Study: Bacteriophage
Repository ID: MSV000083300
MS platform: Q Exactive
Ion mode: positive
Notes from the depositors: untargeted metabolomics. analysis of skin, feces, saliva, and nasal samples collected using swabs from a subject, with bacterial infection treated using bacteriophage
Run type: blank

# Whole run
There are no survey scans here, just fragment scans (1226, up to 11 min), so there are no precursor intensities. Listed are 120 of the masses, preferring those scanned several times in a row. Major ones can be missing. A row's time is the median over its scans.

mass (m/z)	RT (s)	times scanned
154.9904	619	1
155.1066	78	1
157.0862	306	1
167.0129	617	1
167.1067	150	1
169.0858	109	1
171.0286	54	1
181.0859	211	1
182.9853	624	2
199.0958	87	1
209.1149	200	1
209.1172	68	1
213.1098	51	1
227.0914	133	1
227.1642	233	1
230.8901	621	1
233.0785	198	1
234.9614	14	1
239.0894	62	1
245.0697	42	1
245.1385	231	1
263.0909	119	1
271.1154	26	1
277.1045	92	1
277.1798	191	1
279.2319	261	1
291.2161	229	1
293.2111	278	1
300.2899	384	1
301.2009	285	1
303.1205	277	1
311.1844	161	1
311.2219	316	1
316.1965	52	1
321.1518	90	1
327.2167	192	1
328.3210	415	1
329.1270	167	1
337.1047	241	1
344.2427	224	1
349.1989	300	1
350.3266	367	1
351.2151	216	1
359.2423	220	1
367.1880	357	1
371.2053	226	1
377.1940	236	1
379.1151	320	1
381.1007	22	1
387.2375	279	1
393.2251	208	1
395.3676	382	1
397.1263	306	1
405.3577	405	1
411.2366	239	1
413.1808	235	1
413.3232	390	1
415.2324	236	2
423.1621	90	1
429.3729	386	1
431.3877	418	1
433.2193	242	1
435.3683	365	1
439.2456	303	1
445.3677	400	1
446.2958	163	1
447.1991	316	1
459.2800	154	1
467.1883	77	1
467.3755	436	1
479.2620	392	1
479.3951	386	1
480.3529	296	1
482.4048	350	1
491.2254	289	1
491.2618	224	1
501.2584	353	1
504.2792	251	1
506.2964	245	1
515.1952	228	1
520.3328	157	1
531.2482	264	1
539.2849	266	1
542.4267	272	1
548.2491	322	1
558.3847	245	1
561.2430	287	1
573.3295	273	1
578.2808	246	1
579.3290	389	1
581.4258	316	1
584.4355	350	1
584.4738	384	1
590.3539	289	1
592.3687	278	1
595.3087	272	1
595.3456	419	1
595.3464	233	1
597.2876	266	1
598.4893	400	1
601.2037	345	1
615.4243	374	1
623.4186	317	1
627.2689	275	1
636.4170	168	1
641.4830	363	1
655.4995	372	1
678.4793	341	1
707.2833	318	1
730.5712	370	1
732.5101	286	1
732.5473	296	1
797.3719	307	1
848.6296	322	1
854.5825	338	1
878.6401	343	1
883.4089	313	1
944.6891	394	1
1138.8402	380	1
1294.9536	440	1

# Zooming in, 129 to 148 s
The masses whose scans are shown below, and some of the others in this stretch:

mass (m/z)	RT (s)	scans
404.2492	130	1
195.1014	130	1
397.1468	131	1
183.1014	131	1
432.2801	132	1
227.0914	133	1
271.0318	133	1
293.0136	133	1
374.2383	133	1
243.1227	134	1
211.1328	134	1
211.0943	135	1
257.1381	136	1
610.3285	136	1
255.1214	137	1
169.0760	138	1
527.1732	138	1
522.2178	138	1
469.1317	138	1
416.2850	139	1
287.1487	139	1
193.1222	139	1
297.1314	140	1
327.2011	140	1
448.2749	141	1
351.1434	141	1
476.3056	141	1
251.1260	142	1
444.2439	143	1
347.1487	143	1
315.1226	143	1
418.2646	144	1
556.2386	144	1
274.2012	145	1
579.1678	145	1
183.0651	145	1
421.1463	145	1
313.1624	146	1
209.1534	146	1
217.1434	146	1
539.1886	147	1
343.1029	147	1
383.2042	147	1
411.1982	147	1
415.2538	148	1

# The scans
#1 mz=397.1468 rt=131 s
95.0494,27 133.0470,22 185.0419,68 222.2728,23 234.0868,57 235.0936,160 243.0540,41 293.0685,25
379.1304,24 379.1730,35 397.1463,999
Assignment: Ion C17H26NaO9+, likely [M+Na]+ of C17H26O9; structure open. Estimated probability 0.95.
Annotated peaks:
  95.0494 C6H7O+
  185.0419 C6H10NaO5+
  234.0868 C11H15NaO4+•
  235.0936 C11H16NaO4+
  397.1463 precursor

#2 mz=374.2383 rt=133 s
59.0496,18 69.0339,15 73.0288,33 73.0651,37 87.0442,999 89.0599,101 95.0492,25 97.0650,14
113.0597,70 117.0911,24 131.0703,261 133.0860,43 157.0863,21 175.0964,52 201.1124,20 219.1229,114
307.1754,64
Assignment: Best ion formula, uncertain: C15H36NO9+. Estimated probability 0.66.
Ranked candidates for C15H32O9 [M+NH4]+:
  COC(O)COCCOCCOCCOCCOCCOCCO: 0.41
  other: 0.59
Annotated peaks:
  87.0442 C4H7O2+
  89.0599 C4H9O2+
  113.0597 C6H9O2+
  131.0703 C6H11O3+
  133.0860 C6H13O3+
  175.0964 C8H15O4+
  307.1754 C14H27O7+

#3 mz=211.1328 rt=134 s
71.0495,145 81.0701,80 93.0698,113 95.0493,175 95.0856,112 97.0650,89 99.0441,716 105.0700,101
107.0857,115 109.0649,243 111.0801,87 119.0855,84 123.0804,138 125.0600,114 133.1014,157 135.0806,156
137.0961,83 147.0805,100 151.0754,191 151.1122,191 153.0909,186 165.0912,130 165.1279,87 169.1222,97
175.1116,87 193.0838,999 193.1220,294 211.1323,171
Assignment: Composition C12H19O3+; not identified further. Estimated probability 0.99.
Annotated peaks:
  71.0495 C4H7O+
  81.0701 C6H9+
  93.0698 C7H9+
  95.0493 C6H7O+
  95.0856 C7H11+
  97.0650 C6H9O+
  99.0441 C5H7O2+
  105.0700 C8H9+
  107.0857 C8H11+
  109.0649 C7H9O+
  111.0801 C7H11O+
  119.0855 C9H11+ loss of C3H8O3
  123.0804 C8H11O+ loss of C4H8O2
  125.0600 C7H9O2+ loss of C5H10O
  133.1014 C10H13+ loss of C2H6O3
  135.0806 C9H11O+ loss of C3H8O2
  137.0961 C9H13O+ loss of C3H6O2
  147.0805 C10H11O+
  151.0754 C9H11O2+ loss of C3H8O
  151.1122 C10H15O+ loss of C2H4O2
  153.0909 C9H13O2+ loss of C3H6O
  165.0912 C10H13O2+ loss of C2H6O
  165.1279 C11H17O+ loss of CH2O2
  169.1222 C10H17O2+ loss of C2H2O
  175.1116 C12H15O+ loss of 2 H2O
  193.1220 C12H17O2+ loss of H2O
  211.1323 precursor

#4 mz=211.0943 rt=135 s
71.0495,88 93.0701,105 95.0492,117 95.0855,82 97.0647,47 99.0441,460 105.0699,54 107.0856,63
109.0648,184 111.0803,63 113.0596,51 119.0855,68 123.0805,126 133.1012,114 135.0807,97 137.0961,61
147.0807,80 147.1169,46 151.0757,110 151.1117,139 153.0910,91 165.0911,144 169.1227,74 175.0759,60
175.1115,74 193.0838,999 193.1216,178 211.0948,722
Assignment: Ion C9H16NaO4+, likely [M+Na]+ of C9H16O4; structure open. Estimated probability 0.76.
Ranked candidates for C9H16O4 [M+Na]+:
  Azelaic acid, O=C(O)CCCCCCCC(=O)O: 0.30
  Eucommiol, OCCC1C(CO)=C(CO)CC1O: 0.05
  other: 0.65
Annotated peaks:
  71.0495 C4H7O+
  93.0701 C7H9+
  95.0492 C6H7O+
  95.0855 C7H11+
  97.0647 C6H9O+
  99.0441 C5H7O2+
  105.0699 C8H9+
  107.0856 C8H11+
  109.0648 C7H9O+
  111.0803 C7H11O+
  113.0596 C6H9O2+ loss of C3H7NaO2
  119.0855 C9H11+
  123.0805 C8H11O+
  135.0807 C9H11O+
  137.0961 C9H13O+
  151.0757 C9H11O2+
  153.0910 C9H13O2+
  193.0838 C9H14NaO3+ loss of H2O
  211.0948 precursor

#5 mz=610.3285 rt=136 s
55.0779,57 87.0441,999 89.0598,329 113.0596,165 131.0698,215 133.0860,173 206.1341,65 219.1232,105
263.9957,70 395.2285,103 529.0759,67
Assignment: Small ions: 133.0860 C6H13O3+, 113.0596 C6H9O2+, 89.0598 C4H9O2+, 87.0441 C4H7O2+. Often a marker: 133.0860 (polyethylene glycol unit), 89.0598 (polyethylene glycol unit); isomers are possible.

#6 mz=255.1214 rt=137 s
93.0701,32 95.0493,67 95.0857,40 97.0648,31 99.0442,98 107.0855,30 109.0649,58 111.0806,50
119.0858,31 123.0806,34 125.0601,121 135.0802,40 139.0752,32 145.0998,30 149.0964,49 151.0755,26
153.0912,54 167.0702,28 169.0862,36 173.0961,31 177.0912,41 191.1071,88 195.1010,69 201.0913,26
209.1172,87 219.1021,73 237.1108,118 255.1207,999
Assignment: Best ion formula, uncertain: C11H20NaO5+. The call may need more than this one scan. Estimated probability 0.51.
Annotated peaks:
  93.0701 C7H9+
  95.0493 C6H7O+
  95.0857 C7H11+
  97.0648 C6H9O+
  99.0442 C5H7O2+
  107.0855 C8H11+
  109.0649 C7H9O+
  111.0806 C7H11O+
  119.0858 C9H11+
  123.0806 C8H11O+
  125.0601 C7H9O2+
  135.0802 C9H11O+
  139.0752 C8H11O2+
  149.0964 C10H13O+
  151.0755 C9H11O2+
  153.0912 C9H13O2+
  167.0702 C9H11O3+
  169.0862 C9H13O3+
  177.0912 C11H13O2+
  195.1010 C11H15O3+
  237.1108 C11H18NaO4+ loss of H2O
  255.1207 precursor

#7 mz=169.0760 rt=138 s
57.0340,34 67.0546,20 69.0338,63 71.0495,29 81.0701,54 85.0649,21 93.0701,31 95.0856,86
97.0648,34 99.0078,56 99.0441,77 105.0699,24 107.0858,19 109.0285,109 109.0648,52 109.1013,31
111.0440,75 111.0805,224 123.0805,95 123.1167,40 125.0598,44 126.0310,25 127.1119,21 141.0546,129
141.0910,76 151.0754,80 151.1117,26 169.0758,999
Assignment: Small ions: 109.1013 C8H13+, 105.0699 C8H9+, 95.0856 C7H11+.

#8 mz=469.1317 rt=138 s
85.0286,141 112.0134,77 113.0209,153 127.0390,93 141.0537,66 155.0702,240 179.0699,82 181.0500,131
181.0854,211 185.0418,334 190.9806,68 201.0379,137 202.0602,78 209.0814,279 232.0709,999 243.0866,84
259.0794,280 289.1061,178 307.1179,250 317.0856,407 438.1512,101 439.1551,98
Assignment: Ion C19H26NaO12+, likely [M+Na]+ of C19H26O12; structure open. Estimated probability 0.96.
Annotated peaks:
  85.0286 C4H5O2+
  113.0209 C3H6NaO3+
  127.0390 C6H7O3+
  141.0537 C7H9O3+
  155.0702 C8H11O3+
  179.0699 C10H11O3+
  181.0500 C9H9O4+
  181.0854 C10H13O3+
  185.0418 C6H10NaO5+
  201.0379 C6H10NaO6+
  209.0814 C11H13O4+
  232.0709 C11H13NaO4+•
  243.0866 C11H15O6+
  259.0794 C9H16NaO7+
  307.1179 C16H19O6+
  317.0856 C11H18NaO9+

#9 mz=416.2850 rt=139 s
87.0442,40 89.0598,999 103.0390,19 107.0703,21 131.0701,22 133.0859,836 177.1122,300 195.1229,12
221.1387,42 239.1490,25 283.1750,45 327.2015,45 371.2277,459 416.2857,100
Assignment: Ion C18H42NO9+, likely [M+NH4]+ of C18H38O9; structure open. Estimated probability 0.84. Class: Organooxygen compounds.
Ranked candidates for C18H38O9 [M+NH4]+:
  3,6,9,12,15,18,21,24-octaoxahexacosan-1-ol, CCOCCOCCOCCOCCOCCOCCOCCOCCO: 0.41
  other: 0.59
Annotated peaks:
  89.0598 C4H9O2+
  133.0859 C6H13O3+
  177.1122 C8H17O4+
  221.1387 C10H21O5+
  283.1750 C12H27O7+
  327.2015 C14H31O8+ loss of C4H11NO
  371.2277 C16H35O9+ loss of C2H7N
  416.2857 precursor

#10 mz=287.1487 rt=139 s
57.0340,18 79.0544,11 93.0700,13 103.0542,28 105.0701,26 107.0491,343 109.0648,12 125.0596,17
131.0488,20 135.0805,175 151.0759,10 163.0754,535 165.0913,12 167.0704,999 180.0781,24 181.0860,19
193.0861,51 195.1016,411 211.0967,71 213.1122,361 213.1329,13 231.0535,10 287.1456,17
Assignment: [M+H]+ of C14H22O6; best candidate, uncertain: COc1cc(CCCO)cc(OC)c1OC(CO)CO. Estimated probability 0.68.
Ranked candidates for C14H22O6 [M+H]+:
  COc1cc(CCCO)cc(OC)c1OC(CO)CO: 0.68
  other: 0.32
Annotated peaks:
  107.0491 C7H7O+
  135.0805 C9H11O+
  167.0704 C9H11O3+
  193.0861 C11H13O3+
  195.1016 C11H15O3+ loss of C3H8O3
  211.0967 C11H15O4+ loss of C3H8O2
  213.1122 C11H17O4+ loss of C3H6O2

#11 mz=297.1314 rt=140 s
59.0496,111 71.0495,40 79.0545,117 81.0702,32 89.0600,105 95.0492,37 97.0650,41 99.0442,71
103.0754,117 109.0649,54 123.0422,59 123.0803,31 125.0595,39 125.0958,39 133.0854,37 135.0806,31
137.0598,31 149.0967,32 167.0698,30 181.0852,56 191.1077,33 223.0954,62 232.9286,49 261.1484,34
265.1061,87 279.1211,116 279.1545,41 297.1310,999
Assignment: Best ion formula, uncertain: C13H22NaO6+. A better scan would help confirm this. Estimated probability 0.68.
Annotated peaks:
  59.0496 C3H7O+
  71.0495 C4H7O+
  79.0545 C6H7+
  81.0702 C6H9+
  89.0600 C4H9O2+
  95.0492 C6H7O+
  97.0650 C6H9O+
  99.0442 C5H7O2+
  103.0754 C5H11O2+
  109.0649 C7H9O+
  123.0422 C5H8NaO2+
  123.0803 C8H11O+
  125.0595 C7H9O2+
  125.0958 C8H13O+
  133.0854 C6H13O3+
  135.0806 C9H11O+
  137.0598 C8H9O2+
  149.0967 C10H13O+
  167.0698 C9H11O3+
  181.0852 C10H13O3+
  191.1077 C12H15O2+
  279.1211 C13H20NaO5+ loss of H2O
  297.1310 precursor

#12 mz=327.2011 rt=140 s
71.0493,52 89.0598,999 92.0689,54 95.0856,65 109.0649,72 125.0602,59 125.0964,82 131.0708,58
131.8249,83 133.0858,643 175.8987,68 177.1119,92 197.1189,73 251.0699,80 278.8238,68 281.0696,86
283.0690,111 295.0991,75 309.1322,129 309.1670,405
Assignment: [M+H]+ of C14H30O8, probably heptaethylene glycol, OCCOCCOCCOCCOCCOCCOCCO. Estimated probability 0.84.
Ranked candidates for C14H30O8 [M+H]+:
  heptaethylene glycol, OCCOCCOCCOCCOCCOCCOCCO: 0.84
  other: 0.16
Annotated peaks:
  71.0493 C4H7O+
  89.0598 C4H9O2+ (piece *CCOCCO)
  95.0856 C7H11+
  109.0649 C7H9O+
  125.0602 C7H9O2+
  125.0964 C8H13O+
  131.0708 C6H11O3+
  133.0858 C6H13O3+ (piece *CCOCCOCCO)
  177.1119 C8H17O4+ (piece *CCOCCOCCOCCO)

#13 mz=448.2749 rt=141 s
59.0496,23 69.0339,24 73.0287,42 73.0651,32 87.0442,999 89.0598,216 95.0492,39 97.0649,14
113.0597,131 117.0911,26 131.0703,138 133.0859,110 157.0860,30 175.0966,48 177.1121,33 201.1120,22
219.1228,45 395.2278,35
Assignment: Best ion formula, uncertain: C18H42NO11+. Estimated probability 0.66.
Annotated peaks:
  73.0287 C3H5O2+
  87.0442 C4H7O2+
  89.0598 C4H9O2+
  113.0597 C6H9O2+
  131.0703 C6H11O3+
  133.0859 C6H13O3+
  175.0966 C8H15O4+
  219.1228 C10H19O5+

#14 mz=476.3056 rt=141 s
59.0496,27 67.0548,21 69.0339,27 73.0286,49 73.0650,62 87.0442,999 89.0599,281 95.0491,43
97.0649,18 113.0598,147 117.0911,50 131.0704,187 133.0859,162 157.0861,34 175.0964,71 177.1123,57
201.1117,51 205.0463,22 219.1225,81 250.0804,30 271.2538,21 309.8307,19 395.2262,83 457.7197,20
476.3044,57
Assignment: [M+NH4]+ of C20H42O11, probably decaethylene glycol, OCCOCCOCCOCCOCCOCCOCCOCCOCCOCCO. Estimated probability 0.73.
Ranked candidates for C20H42O11 [M+NH4]+:
  decaethylene glycol, OCCOCCOCCOCCOCCOCCOCCOCCOCCOCCO: 0.73
  COC(COCCOCCOCCOCCOCCOCCOCCOCCO)OC: 0.03
  other: 0.24
Annotated peaks:
  73.0286 C3H5O2+
  73.0650 C4H9O+
  87.0442 C4H7O2+
  89.0599 C4H9O2+ (piece *CCOCCO)
  95.0491 C6H7O+
  113.0598 C6H9O2+
  117.0911 C6H13O2+
  131.0704 C6H11O3+
  133.0859 C6H13O3+ (piece *CCOCCOCCO)
  175.0964 C8H15O4+
  177.1123 C8H17O4+ (piece *CCOCCOCCOCCO)
  201.1117 C10H17O4+
  219.1225 C10H19O5+
  476.3044 precursor

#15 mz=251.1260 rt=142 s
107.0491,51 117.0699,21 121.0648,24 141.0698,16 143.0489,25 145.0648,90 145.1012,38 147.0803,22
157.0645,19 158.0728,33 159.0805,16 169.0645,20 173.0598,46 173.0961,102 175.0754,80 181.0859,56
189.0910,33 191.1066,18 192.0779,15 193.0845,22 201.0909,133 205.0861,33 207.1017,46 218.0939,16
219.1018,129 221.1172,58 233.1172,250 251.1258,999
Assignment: Small ions: 145.1012 C11H13+, 121.0648 C8H9O+, 117.0699 C9H9+, 107.0491 C7H7O+.

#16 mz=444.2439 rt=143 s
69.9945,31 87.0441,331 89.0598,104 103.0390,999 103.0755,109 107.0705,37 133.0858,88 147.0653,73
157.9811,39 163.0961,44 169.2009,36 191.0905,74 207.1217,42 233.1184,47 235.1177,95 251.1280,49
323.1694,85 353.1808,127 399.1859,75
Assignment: Ion C18H38NO11+, likely [M+NH4]+ of C18H34O11; structure open. Estimated probability 0.95.
Ranked candidates for C18H34O11 [M+NH4]+:
  CCOC(=O)COCCOCCOCCOCCOCCOCCOCC(=O)O (in silico): 0.12
  COC(=O)COCCOCCOCCOCCOCCOCCOCC(=O)OC: 0.05
  COC(=O)CCOCCOCCOCCOCCOCCOCCOCC(=O)O: 0.05
  other: 0.78
Annotated peaks:
  87.0441 C4H7O2+
  89.0598 C4H9O2+
  103.0390 C4H7O3+
  103.0755 C5H11O2+
  133.0858 C6H13O3+
  147.0653 C6H11O4+
  163.0961 C7H15O4+
  191.0905 C8H15O5+
  235.1177 C10H19O6+
  323.1694 C14H27O8+
  353.1808 C15H29O9+ loss of C3H9NO2
  399.1859 C16H31O11+ loss of C2H7N

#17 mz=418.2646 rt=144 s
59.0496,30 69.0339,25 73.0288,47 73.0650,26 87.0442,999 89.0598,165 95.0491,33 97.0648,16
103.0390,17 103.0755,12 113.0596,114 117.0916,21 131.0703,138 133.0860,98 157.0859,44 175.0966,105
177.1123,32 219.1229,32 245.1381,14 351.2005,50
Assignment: Tentatively COC(O)COCCOCCOCCOCCOCCOCCOCCO or a related isomer (C17H36O10, [M+NH4]+). Estimated probability 0.51.
Ranked candidates for C17H36O10 [M+NH4]+:
  COC(O)COCCOCCOCCOCCOCCOCCOCCO: 0.17
  other: 0.83
Annotated peaks:
  73.0288 C3H5O2+
  87.0442 C4H7O2+
  89.0598 C4H9O2+
  113.0596 C6H9O2+
  131.0703 C6H11O3+
  133.0860 C6H13O3+
  157.0859 C8H13O3+
  175.0966 C8H15O4+
  351.2005 C16H31O8+

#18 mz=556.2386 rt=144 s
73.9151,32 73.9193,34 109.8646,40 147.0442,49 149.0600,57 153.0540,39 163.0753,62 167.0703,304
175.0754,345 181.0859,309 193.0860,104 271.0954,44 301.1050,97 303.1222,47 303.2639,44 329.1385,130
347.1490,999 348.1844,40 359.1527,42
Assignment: Ion C26H38NO12+, likely [M+NH4]+ of C26H34O12; structure open. Estimated probability 0.96.
Annotated peaks:
  147.0442 C9H7O2+
  149.0600 C9H9O2+
  163.0753 C10H11O2+
  167.0703 C9H11O3+
  175.0754 C11H11O2+
  181.0859 C10H13O3+
  193.0860 C11H13O3+
  303.1222 C17H19O5+
  329.1385 C19H21O5+
  347.1490 C19H23O6+

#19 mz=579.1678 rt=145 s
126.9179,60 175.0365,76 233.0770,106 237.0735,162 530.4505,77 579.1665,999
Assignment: Composition C25H32NaO14+; not identified further. A better scan would help confirm this.

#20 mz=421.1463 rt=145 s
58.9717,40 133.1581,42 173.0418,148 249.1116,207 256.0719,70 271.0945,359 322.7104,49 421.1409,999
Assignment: No confident match or formula.

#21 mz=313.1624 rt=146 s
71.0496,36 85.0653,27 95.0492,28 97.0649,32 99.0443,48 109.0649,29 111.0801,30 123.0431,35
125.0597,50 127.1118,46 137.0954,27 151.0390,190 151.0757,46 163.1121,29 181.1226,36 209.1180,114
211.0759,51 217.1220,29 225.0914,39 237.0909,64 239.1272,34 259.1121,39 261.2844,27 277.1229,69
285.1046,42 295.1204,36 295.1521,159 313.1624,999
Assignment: Best ion formula, uncertain: C14H26NaO6+. Estimated probability 0.59.
Annotated peaks:
  71.0496 C4H7O+
  85.0653 C5H9O+
  95.0492 C6H7O+
  97.0649 C6H9O+
  99.0443 C5H7O2+
  109.0649 C7H9O+
  111.0801 C7H11O+
  125.0597 C7H9O2+
  127.1118 C8H15O+
  137.0954 C9H13O+
  151.0390 C8H7O3+
  151.0757 C9H11O2+
  163.1121 C11H15O+
  181.1226 C11H17O2+
  209.1180 C12H17O3+
  217.1220 C14H17O2+
  239.1272 C13H19O4+
  295.1521 C14H24NaO5+ loss of H2O
  313.1624 precursor

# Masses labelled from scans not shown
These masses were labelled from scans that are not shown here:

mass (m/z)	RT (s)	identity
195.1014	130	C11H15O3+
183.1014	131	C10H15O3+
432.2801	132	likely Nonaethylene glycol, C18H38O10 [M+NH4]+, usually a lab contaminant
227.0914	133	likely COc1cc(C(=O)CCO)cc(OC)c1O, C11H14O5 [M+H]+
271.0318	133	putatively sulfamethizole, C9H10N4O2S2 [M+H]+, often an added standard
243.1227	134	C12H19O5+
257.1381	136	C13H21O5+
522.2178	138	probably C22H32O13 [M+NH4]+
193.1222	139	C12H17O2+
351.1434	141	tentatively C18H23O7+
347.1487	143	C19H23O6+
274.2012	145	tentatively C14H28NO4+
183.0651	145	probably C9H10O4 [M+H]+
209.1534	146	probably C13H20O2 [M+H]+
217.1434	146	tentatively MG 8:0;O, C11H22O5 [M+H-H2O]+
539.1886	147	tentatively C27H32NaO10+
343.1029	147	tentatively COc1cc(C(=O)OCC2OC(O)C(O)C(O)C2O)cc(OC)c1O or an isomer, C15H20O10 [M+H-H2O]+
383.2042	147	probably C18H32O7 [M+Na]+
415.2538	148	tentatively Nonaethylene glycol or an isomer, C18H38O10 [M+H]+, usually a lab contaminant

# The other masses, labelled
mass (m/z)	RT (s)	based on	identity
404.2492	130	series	probably a PEG-type polymer or detergent, one of a series with steps of C2H4O
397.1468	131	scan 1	probably C17H26O9 [M+Na]+
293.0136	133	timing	probably [M+Na]+ of the molecule that gives 271.0318 (putatively sulfamethizole), often an added standard
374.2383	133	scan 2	tentatively C15H36NO9+
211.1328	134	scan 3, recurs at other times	C12H19O3+ (perhaps background, or a peak's tail)
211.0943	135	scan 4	probably C9H16O4 [M+Na]+
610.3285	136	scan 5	no label
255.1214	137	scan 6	tentatively C11H20NaO5+
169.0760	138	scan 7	no label
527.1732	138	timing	probably [M+Na]+ of the molecule that gives 522.2178 (C22H32O13)
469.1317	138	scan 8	probably C19H26O12 [M+Na]+
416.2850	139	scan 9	probably C18H38O9 [M+NH4]+, in a PEG-type series, so probably a contaminant
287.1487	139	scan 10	tentatively COc1cc(CCCO)cc(OC)c1OC(CO)CO, C14H22O6 [M+H]+
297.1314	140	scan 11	tentatively C13H22NaO6+
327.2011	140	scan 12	likely heptaethylene glycol, C14H30O8 [M+H]+, usually a lab contaminant
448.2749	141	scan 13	tentatively C18H42NO11+, in a PEG-type series, so probably a contaminant
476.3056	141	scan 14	likely decaethylene glycol, C20H42O11 [M+NH4]+, usually a lab contaminant
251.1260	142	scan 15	no label
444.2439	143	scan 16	probably C18H34O11 [M+NH4]+
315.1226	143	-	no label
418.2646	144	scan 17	tentatively COC(O)COCCOCCOCCOCCOCCOCCOCCO or an isomer, C17H36O10 [M+NH4]+, usually a lab contaminant
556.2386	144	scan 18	probably C26H34O12 [M+NH4]+
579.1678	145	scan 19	probably C25H32NaO14+
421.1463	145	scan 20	no label
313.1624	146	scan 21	tentatively C14H26NaO6+
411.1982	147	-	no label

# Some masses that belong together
- At 133 s, 2 masses probably come from one molecule, putatively sulfamethizole (C9H10N4O2S2), often an added standard: 271.0318 [M+H]+ and 293.0136 [M+Na]+.
- At 138 s, 2 masses probably come from one molecule, C22H32O13: 522.2178 [M+NH4]+ and 527.1732 [M+Na]+.